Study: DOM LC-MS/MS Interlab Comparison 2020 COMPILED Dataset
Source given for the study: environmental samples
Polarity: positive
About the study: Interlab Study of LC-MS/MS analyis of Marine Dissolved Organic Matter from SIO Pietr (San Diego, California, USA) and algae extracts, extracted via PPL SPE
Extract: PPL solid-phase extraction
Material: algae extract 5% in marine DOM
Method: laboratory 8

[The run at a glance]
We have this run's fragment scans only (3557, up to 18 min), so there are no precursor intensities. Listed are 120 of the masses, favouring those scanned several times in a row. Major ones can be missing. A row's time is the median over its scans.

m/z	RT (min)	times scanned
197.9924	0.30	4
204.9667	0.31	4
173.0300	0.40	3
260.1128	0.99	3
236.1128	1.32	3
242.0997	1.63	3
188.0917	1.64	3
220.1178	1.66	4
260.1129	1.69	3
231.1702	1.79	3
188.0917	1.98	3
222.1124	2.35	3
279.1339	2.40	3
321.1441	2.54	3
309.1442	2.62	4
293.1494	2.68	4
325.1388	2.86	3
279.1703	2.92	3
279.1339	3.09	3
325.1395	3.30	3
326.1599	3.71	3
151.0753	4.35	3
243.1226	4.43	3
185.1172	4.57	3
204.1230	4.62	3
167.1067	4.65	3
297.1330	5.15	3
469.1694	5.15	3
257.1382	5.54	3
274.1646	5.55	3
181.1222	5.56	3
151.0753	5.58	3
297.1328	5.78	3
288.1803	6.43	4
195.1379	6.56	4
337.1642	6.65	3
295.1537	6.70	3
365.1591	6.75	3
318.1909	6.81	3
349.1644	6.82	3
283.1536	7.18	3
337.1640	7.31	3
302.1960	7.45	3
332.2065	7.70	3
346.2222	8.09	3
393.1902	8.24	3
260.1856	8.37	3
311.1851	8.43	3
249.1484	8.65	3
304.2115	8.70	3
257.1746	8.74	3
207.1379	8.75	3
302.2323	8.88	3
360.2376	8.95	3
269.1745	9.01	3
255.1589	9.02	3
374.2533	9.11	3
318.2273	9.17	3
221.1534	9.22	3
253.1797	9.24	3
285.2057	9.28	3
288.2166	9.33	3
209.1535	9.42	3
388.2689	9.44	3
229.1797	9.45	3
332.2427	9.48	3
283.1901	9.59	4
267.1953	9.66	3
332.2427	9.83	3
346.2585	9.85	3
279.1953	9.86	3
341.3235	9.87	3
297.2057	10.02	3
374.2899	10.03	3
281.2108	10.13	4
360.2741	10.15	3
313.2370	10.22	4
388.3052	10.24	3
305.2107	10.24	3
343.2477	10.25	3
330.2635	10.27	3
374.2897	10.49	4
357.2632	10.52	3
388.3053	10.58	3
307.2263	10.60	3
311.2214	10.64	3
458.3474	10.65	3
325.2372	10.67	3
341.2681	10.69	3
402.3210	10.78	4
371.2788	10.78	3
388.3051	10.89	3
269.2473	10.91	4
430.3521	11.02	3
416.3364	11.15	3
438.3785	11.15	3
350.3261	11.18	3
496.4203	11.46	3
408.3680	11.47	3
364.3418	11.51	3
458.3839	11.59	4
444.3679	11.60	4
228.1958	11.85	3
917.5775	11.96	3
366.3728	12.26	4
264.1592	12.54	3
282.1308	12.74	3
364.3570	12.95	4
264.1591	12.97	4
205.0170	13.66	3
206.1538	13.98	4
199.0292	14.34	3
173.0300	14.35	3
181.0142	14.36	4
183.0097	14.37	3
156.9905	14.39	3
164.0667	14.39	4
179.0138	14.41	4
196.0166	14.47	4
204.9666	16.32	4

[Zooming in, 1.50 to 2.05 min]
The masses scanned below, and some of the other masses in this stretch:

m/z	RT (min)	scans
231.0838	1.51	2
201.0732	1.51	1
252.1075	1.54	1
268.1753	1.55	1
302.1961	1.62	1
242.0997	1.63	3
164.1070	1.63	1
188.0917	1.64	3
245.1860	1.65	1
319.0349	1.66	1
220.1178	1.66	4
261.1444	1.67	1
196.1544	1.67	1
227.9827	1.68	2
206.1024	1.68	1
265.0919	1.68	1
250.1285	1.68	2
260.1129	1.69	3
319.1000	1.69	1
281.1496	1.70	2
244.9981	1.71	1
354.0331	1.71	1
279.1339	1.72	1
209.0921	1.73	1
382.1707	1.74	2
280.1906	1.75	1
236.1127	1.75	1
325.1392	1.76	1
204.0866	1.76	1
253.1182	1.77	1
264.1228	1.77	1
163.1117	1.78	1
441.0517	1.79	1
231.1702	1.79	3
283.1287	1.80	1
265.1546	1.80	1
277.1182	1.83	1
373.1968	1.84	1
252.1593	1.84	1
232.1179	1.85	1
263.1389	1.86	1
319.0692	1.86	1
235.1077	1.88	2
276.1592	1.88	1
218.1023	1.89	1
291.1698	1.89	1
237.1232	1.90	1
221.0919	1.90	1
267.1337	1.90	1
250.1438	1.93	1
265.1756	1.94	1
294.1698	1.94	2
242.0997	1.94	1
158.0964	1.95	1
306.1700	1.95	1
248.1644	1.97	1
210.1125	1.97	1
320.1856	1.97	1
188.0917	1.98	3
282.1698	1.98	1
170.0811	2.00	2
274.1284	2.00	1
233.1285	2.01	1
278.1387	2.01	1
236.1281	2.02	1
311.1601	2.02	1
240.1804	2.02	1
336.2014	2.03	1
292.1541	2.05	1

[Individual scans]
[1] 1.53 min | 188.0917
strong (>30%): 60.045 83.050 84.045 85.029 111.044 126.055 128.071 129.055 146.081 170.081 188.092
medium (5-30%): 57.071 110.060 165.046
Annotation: The ion is C8H14NO4+. (p = 1.00). Class: Organooxygen compounds. Possibly formed in the source.
Peak formulas, by exact mass: 57.071 C4H9+; 60.045 C2H6NO+; 83.050 C5H7O+; 84.045 C4H6NO+; 85.029 C4H5O2+; 110.060 C6H8NO+ (loss of C2H6O3); 111.044 C6H7O2+ (loss of C2H7NO2); 126.055 C6H8NO2+ (loss of C2H6O2); 128.071 C6H10NO2+ (loss of C2H4O2); 129.055 C6H9O3+ (loss of C2H5NO); 146.081 C6H12NO3+ (loss of C2H2O); 170.081 C8H12NO3+ (loss of H2O); 188.092 C8H14NO4+ precursor

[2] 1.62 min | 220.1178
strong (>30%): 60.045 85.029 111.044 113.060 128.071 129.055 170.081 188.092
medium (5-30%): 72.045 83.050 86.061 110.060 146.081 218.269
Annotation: Likely formula C9H17NO5 ([M+H]+, ion C9H18NO5+). (p = 0.97).
Peak formulas, by exact mass: 60.045 C2H6NO+; 72.045 C3H6NO+; 83.050 C5H7O+; 85.029 C4H5O2+; 86.061 C4H8NO+; 110.060 C6H8NO+; 111.044 C6H7O2+; 113.060 C6H9O2+; 128.071 C6H10NO2+ (loss of C3H8O3); 129.055 C6H9O3+ (loss of C3H9NO2); 146.081 C6H12NO3+ (loss of C3H6O2); 170.081 C8H12NO3+; 188.092 C8H14NO4+ (loss of CH4O)

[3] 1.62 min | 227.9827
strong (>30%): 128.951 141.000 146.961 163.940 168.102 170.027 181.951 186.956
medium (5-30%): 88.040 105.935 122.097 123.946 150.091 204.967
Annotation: Reads as inorganic or metal-containing ion. (p = 0.80)

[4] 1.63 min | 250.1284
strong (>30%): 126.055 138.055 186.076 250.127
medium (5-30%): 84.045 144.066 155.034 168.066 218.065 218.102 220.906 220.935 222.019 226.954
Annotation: Likely formula C10H19NO6 ([M+H]+, ion C10H20NO6+). (p = 0.97).
Peak formulas, by exact mass: 84.045 C4H6NO+; 126.055 C6H8NO2+; 138.055 C7H8NO2+; 144.066 C6H10NO3+; 155.034 C7H7O4+; 168.066 C8H10NO3+; 186.076 C8H12NO4+; 218.102 C9H16NO5+ (loss of CH4O); 250.127 C10H20NO6+ precursor

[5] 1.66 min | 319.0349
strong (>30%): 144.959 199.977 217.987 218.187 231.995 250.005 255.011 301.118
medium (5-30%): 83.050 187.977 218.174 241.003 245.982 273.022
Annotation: Low-mass fragments fit 83.050 C5H7O+.

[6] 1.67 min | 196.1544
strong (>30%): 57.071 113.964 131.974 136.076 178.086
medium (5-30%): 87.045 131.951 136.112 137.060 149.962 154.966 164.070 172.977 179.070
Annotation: Ion formula probably C8H22NO4+. The call may need more than this one scan.

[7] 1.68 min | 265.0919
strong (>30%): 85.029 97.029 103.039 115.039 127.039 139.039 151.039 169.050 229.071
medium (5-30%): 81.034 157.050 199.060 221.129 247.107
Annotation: Mass differences fit 2 H2O to 229.071, C6H10O5 to 103.039, C6H12O6 to 85.029. Low-mass fragments fit 127.039 C6H7O3+, 115.039 C5H7O3+, 103.039 C4H7O3+, 97.029 C5H5O2+, 85.029 C4H5O2+, 81.034 C5H5O+.

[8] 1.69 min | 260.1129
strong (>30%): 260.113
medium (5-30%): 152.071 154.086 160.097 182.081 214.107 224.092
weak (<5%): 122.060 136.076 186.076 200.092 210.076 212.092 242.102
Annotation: Likely formula C11H17NO6 ([M+H]+, ion C11H18NO6+). (p = 0.97). Class: Carboxylic acids and derivatives.
Peak formulas, by exact mass: 122.060 C7H8NO+; 136.076 C8H10NO+; 152.071 C8H10NO2+; 154.086 C8H12NO2+; 160.097 C7H14NO3+; 182.081 C9H12NO3+ (loss of C2H6O3); 186.076 C8H12NO4+ (loss of C3H6O2); 200.092 C9H14NO4+ (loss of C2H4O2); 210.076 C10H12NO4+; 212.092 C10H14NO4+ (loss of CH4O2); 214.107 C10H16NO4+ (loss of CH2O2); 224.092 C11H14NO4+ (loss of 2 H2O); 242.102 C11H16NO5+ (loss of H2O); 260.113 C11H18NO6+ precursor

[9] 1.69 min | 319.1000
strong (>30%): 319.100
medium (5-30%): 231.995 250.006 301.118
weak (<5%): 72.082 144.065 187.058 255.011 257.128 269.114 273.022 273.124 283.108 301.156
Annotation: Reads as metal adduct ion. (p = 0.56)

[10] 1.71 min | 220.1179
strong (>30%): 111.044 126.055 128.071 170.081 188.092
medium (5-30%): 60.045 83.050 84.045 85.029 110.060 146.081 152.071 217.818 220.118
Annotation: Likely formula C9H17NO5 ([M+H]+, ion C9H18NO5+). (p = 0.99).
Peak formulas, by exact mass: 60.045 C2H6NO+; 83.050 C5H7O+; 84.045 C4H6NO+; 85.029 C4H5O2+; 110.060 C6H8NO+; 111.044 C6H7O2+; 126.055 C6H8NO2+; 128.071 C6H10NO2+ (loss of C3H8O3); 146.081 C6H12NO3+ (loss of C3H6O2); 152.071 C8H10NO2+; 170.081 C8H12NO3+; 188.092 C8H14NO4+ (loss of CH4O); 220.118 C9H18NO5+ precursor

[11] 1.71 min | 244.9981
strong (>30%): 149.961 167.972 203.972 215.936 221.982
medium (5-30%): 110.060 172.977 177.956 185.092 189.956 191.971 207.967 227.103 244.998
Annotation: Reads as inorganic or metal-containing ion. (p = 0.80)

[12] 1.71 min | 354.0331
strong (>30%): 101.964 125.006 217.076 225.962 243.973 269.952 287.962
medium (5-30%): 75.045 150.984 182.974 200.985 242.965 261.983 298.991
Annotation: Reads as inorganic or metal-containing ion. (p = 0.80)

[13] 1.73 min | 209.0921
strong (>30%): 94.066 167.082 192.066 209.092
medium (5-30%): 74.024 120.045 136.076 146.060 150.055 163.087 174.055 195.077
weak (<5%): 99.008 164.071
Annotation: Likely Kynurenine, Nc1ccccc1C(=O)CC(N)C(=O)O or a close isomer (C10H12N2O3, [M+H]+). (p = 0.81).
Structure candidates for C10H12N2O3 [M+H]+, most likely first: 18% Kynurenine, Nc1ccccc1C(=O)CC(N)C(=O)O; 82% none of these
Peak formulas, by exact mass: 74.024 C2H4NO2+; 94.066 C6H8N+; 99.008 C4H3O3+; 120.045 C7H6NO+ (loss of C3H7NO2); 136.076 C8H10NO+ (loss of C2H3NO2); 146.060 C9H8NO+ (loss of CH5NO2); 150.055 C8H8NO2+ (loss of C2H5NO); 163.087 C9H11N2O+ (loss of CH2O2); 164.071 C9H10NO2+ (loss of CH3NO); 167.082 C8H11N2O2+ (loss of C2H2O); 174.055 C10H8NO2+ (loss of H2O + NH3); 192.066 C10H10NO3+ (loss of NH3); 195.077 C9H11N2O3+ (loss of CH2); 209.092 C10H13N2O3+ precursor

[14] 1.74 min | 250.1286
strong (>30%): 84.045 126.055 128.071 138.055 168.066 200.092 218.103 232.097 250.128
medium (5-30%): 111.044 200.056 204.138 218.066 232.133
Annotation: Likely formula C10H19NO6 ([M+H]+, ion C10H20NO6+). (p = 0.85).
Peak formulas, by exact mass: 84.045 C4H6NO+; 111.044 C6H7O2+; 126.055 C6H8NO2+; 128.071 C6H10NO2+; 138.055 C7H8NO2+; 168.066 C8H10NO3+; 200.092 C9H14NO4+; 218.103 C9H16NO5+ (loss of CH4O); 250.128 C10H20NO6+ precursor

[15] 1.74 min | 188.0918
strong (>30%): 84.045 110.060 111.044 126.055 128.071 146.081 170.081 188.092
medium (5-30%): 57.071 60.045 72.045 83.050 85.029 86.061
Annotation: The ion is C8H14NO4+. Possibly formed in the source. (p = 1.00).
Peak formulas, by exact mass: 57.071 C4H9+; 60.045 C2H6NO+; 72.045 C3H6NO+; 83.050 C5H7O+; 84.045 C4H6NO+; 85.029 C4H5O2+; 86.061 C4H8NO+; 110.060 C6H8NO+ (loss of C2H6O3); 111.044 C6H7O2+ (loss of C2H7NO2); 126.055 C6H8NO2+ (loss of C2H6O2); 128.071 C6H10NO2+ (loss of C2H4O2); 146.081 C6H12NO3+ (loss of C2H2O); 170.081 C8H12NO3+ (loss of H2O); 188.092 C8H14NO4+ precursor

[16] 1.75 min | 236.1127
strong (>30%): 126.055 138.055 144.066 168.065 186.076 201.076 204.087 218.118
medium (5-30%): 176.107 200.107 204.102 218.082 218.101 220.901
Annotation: Likely formula C9H17NO6 ([M+H]+, ion C9H18NO6+). (p = 0.86).
Peak formulas, by exact mass: 126.055 C6H8NO2+; 138.055 C7H8NO2+; 144.066 C6H10NO3+ (loss of C3H8O3); 168.065 C8H10NO3+; 186.076 C8H12NO4+; 201.076 C9H13O5+ (loss of H2O + NH3); 204.087 C8H14NO5+ (loss of CH4O)

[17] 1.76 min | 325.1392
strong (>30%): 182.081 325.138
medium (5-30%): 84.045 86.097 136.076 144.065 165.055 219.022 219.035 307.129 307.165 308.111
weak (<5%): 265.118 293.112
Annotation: Likely formula C15H20N2O6 ([M+H]+, ion C15H21N2O6+). (p = 0.89). Class: Carboxylic acids and derivatives.
Peak formulas, by exact mass: 84.045 C4H6NO+; 86.097 C5H12N+; 136.076 C8H10NO+; 165.055 C9H9O3+; 182.081 C9H12NO3+; 307.129 C15H19N2O5+ (loss of H2O); 325.138 C15H21N2O6+ precursor

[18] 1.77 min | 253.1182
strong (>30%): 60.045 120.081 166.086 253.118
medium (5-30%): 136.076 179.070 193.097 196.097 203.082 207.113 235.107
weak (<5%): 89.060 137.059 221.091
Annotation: Tentatively Ser-phe, NC(CO)C(=O)NC(Cc1ccccc1)C(=O)O or a related isomer (C12H16N2O4, [M+H]+). (p = 0.63).
Peak formulas, by exact mass: 60.045 C2H6NO+; 120.081 C8H10N+; 136.076 C8H10NO+; 166.086 C9H12NO2+ (loss of C3H5NO2); 179.070 C10H11O3+ (loss of C2H6N2O); 193.097 C10H13N2O2+ (loss of C2H4O2); 196.097 C10H14NO3+ (loss of C2H3NO); 203.082 C11H11N2O2+; 207.113 C11H15N2O2+ (loss of CH2O2); 253.118 C12H17N2O4+ precursor

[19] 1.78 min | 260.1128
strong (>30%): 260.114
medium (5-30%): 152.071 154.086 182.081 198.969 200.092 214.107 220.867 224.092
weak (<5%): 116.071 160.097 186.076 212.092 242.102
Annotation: Likely formula C11H17NO6 ([M+H]+, ion C11H18NO6+). (p = 0.94).
Structure candidates for C11H17NO6 [M+H]+, most likely first: 11% O=C(O)CCCC(C(=O)O)N1CCCC1C(=O)O; 89% none of these
Peak formulas, by exact mass: 116.071 C5H10NO2+; 152.071 C8H10NO2+; 154.086 C8H12NO2+; 160.097 C7H14NO3+; 182.081 C9H12NO3+ (loss of C2H6O3); 186.076 C8H12NO4+ (loss of C3H6O2); 200.092 C9H14NO4+ (loss of C2H4O2); 212.092 C10H14NO4+ (loss of CH4O2); 214.107 C10H16NO4+ (loss of CH2O2); 224.092 C11H14NO4+ (loss of 2 H2O); 242.102 C11H16NO5+ (loss of H2O); 260.114 C11H18NO6+ precursor

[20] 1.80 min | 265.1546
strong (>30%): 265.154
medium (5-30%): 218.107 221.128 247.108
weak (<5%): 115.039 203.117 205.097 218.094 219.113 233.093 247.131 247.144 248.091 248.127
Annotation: The ion is C14H21N2O3+.

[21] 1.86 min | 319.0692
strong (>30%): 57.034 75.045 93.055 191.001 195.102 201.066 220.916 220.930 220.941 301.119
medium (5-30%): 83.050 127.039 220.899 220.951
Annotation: The ion is C9H19O10S+. This scan alone may not settle the call.

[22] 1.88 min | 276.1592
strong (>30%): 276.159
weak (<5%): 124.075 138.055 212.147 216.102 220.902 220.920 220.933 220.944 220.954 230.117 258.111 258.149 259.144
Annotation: Ion formula probably C16H22NO3+.

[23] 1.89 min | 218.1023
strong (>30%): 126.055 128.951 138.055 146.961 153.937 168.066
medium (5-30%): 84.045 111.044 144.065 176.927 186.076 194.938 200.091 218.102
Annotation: Likely formula C9H15NO5 ([M+H]+, ion C9H16NO5+). (p = 0.77).
Structure candidates for C9H17NO6 [M+H-H2O]+, most likely first: 18% Methyl 2-acetamido-2-deoxy-glucopyranoside, COC1OC(CO)C(O)C(O)C1NC(C)=O; 9% COC1C(O)C(CO)OC(O)C1NC(C)=O; 6% COCC1OC(O)C(NC(C)=O)C(O)C1O; 67% none of these
Peak formulas, by exact mass: 84.045 C4H6NO+; 111.044 C6H7O2+; 126.055 C6H8NO2+ (loss of C3H8O3); 138.055 C7H8NO2+; 144.065 C6H10NO3+ (loss of C3H6O2); 168.066 C8H10NO3+; 186.076 C8H12NO4+ (loss of CH4O); 200.091 C9H14NO4+ (loss of H2O); 218.102 C9H16NO5+ precursor

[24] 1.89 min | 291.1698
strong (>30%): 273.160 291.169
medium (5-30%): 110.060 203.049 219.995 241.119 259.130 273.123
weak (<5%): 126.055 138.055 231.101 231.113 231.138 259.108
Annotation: Likely formula C16H22N2O3 ([M+H]+, ion C16H23N2O3+). (p = 0.84).
Structure candidates for C16H22N2O3 [M+H]+, most likely first: 44% Procaterol, CCC(NC(C)C)C(O)c1ccc(O)c2nc(O)ccc12; 56% none of these
Peak formulas, by exact mass: 110.060 C6H8NO+; 126.055 C6H8NO2+; 138.055 C7H8NO2+; 231.113 C13H15N2O2+ (loss of C3H8O); 231.138 C15H19O2+ (loss of CH4N2O); 273.160 C16H21N2O2+ (loss of H2O); 291.169 C16H23N2O3+ precursor

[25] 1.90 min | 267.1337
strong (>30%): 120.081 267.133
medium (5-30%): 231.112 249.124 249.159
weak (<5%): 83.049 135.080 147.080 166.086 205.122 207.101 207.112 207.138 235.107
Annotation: Likely H-Thr-Phe-OH, CC(O)C(N)C(=O)NC(Cc1ccccc1)C(=O)O or a close isomer (C13H18N2O4, [M+H]+). This scan alone may not settle the call. (p = 0.70).
Structure candidates for C13H18N2O4 [M+H]+, most likely first: 41% H-Thr-Phe-OH, CC(O)C(N)C(=O)NC(Cc1ccccc1)C(=O)O; 59% none of these
Peak formulas, by exact mass: 83.049 C5H7O+; 120.081 C8H10N+; 135.080 C9H11O+; 147.080 C10H11O+; 166.086 C9H12NO2+; 207.101 C12H15O3+ (loss of CH4N2O); 249.124 C13H17N2O3+ (loss of H2O); 267.133 C13H19N2O4+ precursor

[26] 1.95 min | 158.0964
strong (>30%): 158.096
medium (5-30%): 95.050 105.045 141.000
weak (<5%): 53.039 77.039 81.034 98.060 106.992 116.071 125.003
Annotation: Low-mass fragments fit 77.039 C6H5+.

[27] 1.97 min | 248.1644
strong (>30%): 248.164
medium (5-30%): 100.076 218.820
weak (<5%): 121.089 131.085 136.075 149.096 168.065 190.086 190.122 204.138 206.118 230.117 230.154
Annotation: Likely formula C15H21NO2 ([M+H]+, ion C15H22NO2+). (p = 0.77).
Peak formulas, by exact mass: 100.076 C5H10NO+; 121.089 C8H11N+•; 131.085 C10H11+; 136.075 C8H10NO+; 149.096 C10H13O+ (loss of C5H9NO); 190.086 C11H12NO2+ (loss of C4H10); 190.122 C12H16NO+ (loss of C3H6O); 204.138 C13H18NO+ (loss of C2H4O); 206.118 C12H16NO2+ (loss of C3H6); 230.154 C15H20NO+ (loss of H2O); 248.164 C15H22NO2+ precursor

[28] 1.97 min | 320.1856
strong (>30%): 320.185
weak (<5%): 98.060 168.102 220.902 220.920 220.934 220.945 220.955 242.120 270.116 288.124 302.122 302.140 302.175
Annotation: Low-mass fragments fit 98.060 C5H8NO+.

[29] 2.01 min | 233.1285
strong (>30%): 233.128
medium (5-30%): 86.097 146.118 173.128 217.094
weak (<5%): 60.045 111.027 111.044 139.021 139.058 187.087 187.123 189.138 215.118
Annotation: Likely formula C13H16N2O2 ([M+H]+, ion C13H17N2O2+).

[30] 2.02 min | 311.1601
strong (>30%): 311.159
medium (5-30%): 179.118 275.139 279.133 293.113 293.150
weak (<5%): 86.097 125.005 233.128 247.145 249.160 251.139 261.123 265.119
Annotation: Likely formula C15H22N2O5 ([M+H]+, ion C15H23N2O5+). (p = 0.78).
Peak formulas, by exact mass: 86.097 C5H12N+; 179.118 C10H15N2O+; 233.128 C13H17N2O2+ (loss of C2H6O3); 247.145 C14H19N2O2+ (loss of CH2O2 + H2O); 249.160 C14H21N2O2+ (loss of CH2O3); 251.139 C13H19N2O3+ (loss of C2H4O2); 261.123 C14H17N2O3+; 265.119 C13H17N2O4+ (loss of C2H6O); 275.139 C15H19N2O3+ (loss of 2 H2O); 293.150 C15H21N2O4+ (loss of H2O); 311.159 C15H23N2O5+ precursor

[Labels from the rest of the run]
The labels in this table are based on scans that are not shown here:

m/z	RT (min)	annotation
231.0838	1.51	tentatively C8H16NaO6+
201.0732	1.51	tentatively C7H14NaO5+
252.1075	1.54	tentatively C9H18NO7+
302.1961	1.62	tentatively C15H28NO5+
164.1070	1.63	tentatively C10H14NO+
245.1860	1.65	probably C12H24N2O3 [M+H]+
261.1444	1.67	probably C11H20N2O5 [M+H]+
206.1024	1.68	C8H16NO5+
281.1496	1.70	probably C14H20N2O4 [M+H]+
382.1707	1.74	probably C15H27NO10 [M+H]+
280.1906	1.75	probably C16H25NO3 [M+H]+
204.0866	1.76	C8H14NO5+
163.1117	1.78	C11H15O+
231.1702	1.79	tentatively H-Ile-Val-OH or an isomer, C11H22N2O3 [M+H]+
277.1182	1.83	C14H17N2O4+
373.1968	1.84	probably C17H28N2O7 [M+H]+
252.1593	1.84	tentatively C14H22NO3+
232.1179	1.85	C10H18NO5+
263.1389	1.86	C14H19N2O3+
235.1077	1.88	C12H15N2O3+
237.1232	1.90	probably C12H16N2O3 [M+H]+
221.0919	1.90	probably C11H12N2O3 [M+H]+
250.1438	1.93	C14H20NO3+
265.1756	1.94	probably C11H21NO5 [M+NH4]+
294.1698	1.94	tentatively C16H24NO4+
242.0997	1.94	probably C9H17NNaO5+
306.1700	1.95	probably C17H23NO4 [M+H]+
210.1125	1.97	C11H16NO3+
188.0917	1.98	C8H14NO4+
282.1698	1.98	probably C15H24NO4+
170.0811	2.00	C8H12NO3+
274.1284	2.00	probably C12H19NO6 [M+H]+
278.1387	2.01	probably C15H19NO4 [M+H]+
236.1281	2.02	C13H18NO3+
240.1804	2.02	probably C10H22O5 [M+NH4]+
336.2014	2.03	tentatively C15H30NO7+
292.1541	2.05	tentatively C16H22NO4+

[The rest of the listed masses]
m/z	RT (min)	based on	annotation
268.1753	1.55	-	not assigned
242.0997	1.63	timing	probably [M+Na]+ of the molecule that gives 220.1178 (C9H17NO5)
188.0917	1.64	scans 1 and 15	C8H14NO4+
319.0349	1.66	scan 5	not assigned
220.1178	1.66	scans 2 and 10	probably C9H17NO5 [M+H]+
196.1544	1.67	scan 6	tentatively C8H22NO4+
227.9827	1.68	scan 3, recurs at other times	probably an inorganic or metal-containing ion (perhaps background, or a peak's tail)
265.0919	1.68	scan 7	not assigned
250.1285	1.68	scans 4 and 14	probably C10H19NO6 [M+H]+
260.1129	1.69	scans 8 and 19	probably C11H17NO6 [M+H]+
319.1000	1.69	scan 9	probably a metal adduct ion
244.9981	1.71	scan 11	probably an inorganic or metal-containing ion
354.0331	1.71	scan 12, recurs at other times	probably an inorganic or metal-containing ion (perhaps background, or a peak's tail)
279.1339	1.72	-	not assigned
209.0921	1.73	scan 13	likely Kynurenine or an isomer, C10H12N2O3 [M+H]+
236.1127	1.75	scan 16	probably C9H17NO6 [M+H]+
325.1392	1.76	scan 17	probably C15H20N2O6 [M+H]+
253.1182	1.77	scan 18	tentatively Ser-phe or an isomer, C12H16N2O4 [M+H]+
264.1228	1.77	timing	probably [M+H-NH3]+ of the molecule that gives 281.1496 (C14H20N2O4)
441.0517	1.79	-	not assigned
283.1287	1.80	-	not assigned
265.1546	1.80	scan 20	probably C14H21N2O3+
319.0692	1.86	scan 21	probably C9H19O10S+
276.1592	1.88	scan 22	tentatively C16H22NO3+
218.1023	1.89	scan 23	probably C9H15NO5 [M+H]+
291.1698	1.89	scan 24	probably C16H22N2O3 [M+H]+
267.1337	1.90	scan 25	likely H-Thr-Phe-OH or an isomer, C13H18N2O4 [M+H]+
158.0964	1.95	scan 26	not assigned
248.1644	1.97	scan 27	probably C15H21NO2 [M+H]+
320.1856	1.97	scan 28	not assigned
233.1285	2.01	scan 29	probably C13H16N2O2 [M+H]+
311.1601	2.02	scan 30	probably C15H22N2O5 [M+H]+

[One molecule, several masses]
- At 1.66 min, 2 masses probably come from one molecule, C9H17NO5: 220.1178 [M+H]+ and 242.0997 [M+Na]+.
- At 1.70 min, 2 masses probably come from one molecule, C14H20N2O4: 281.1496 [M+H]+ and 264.1228 [M+H-NH3]+.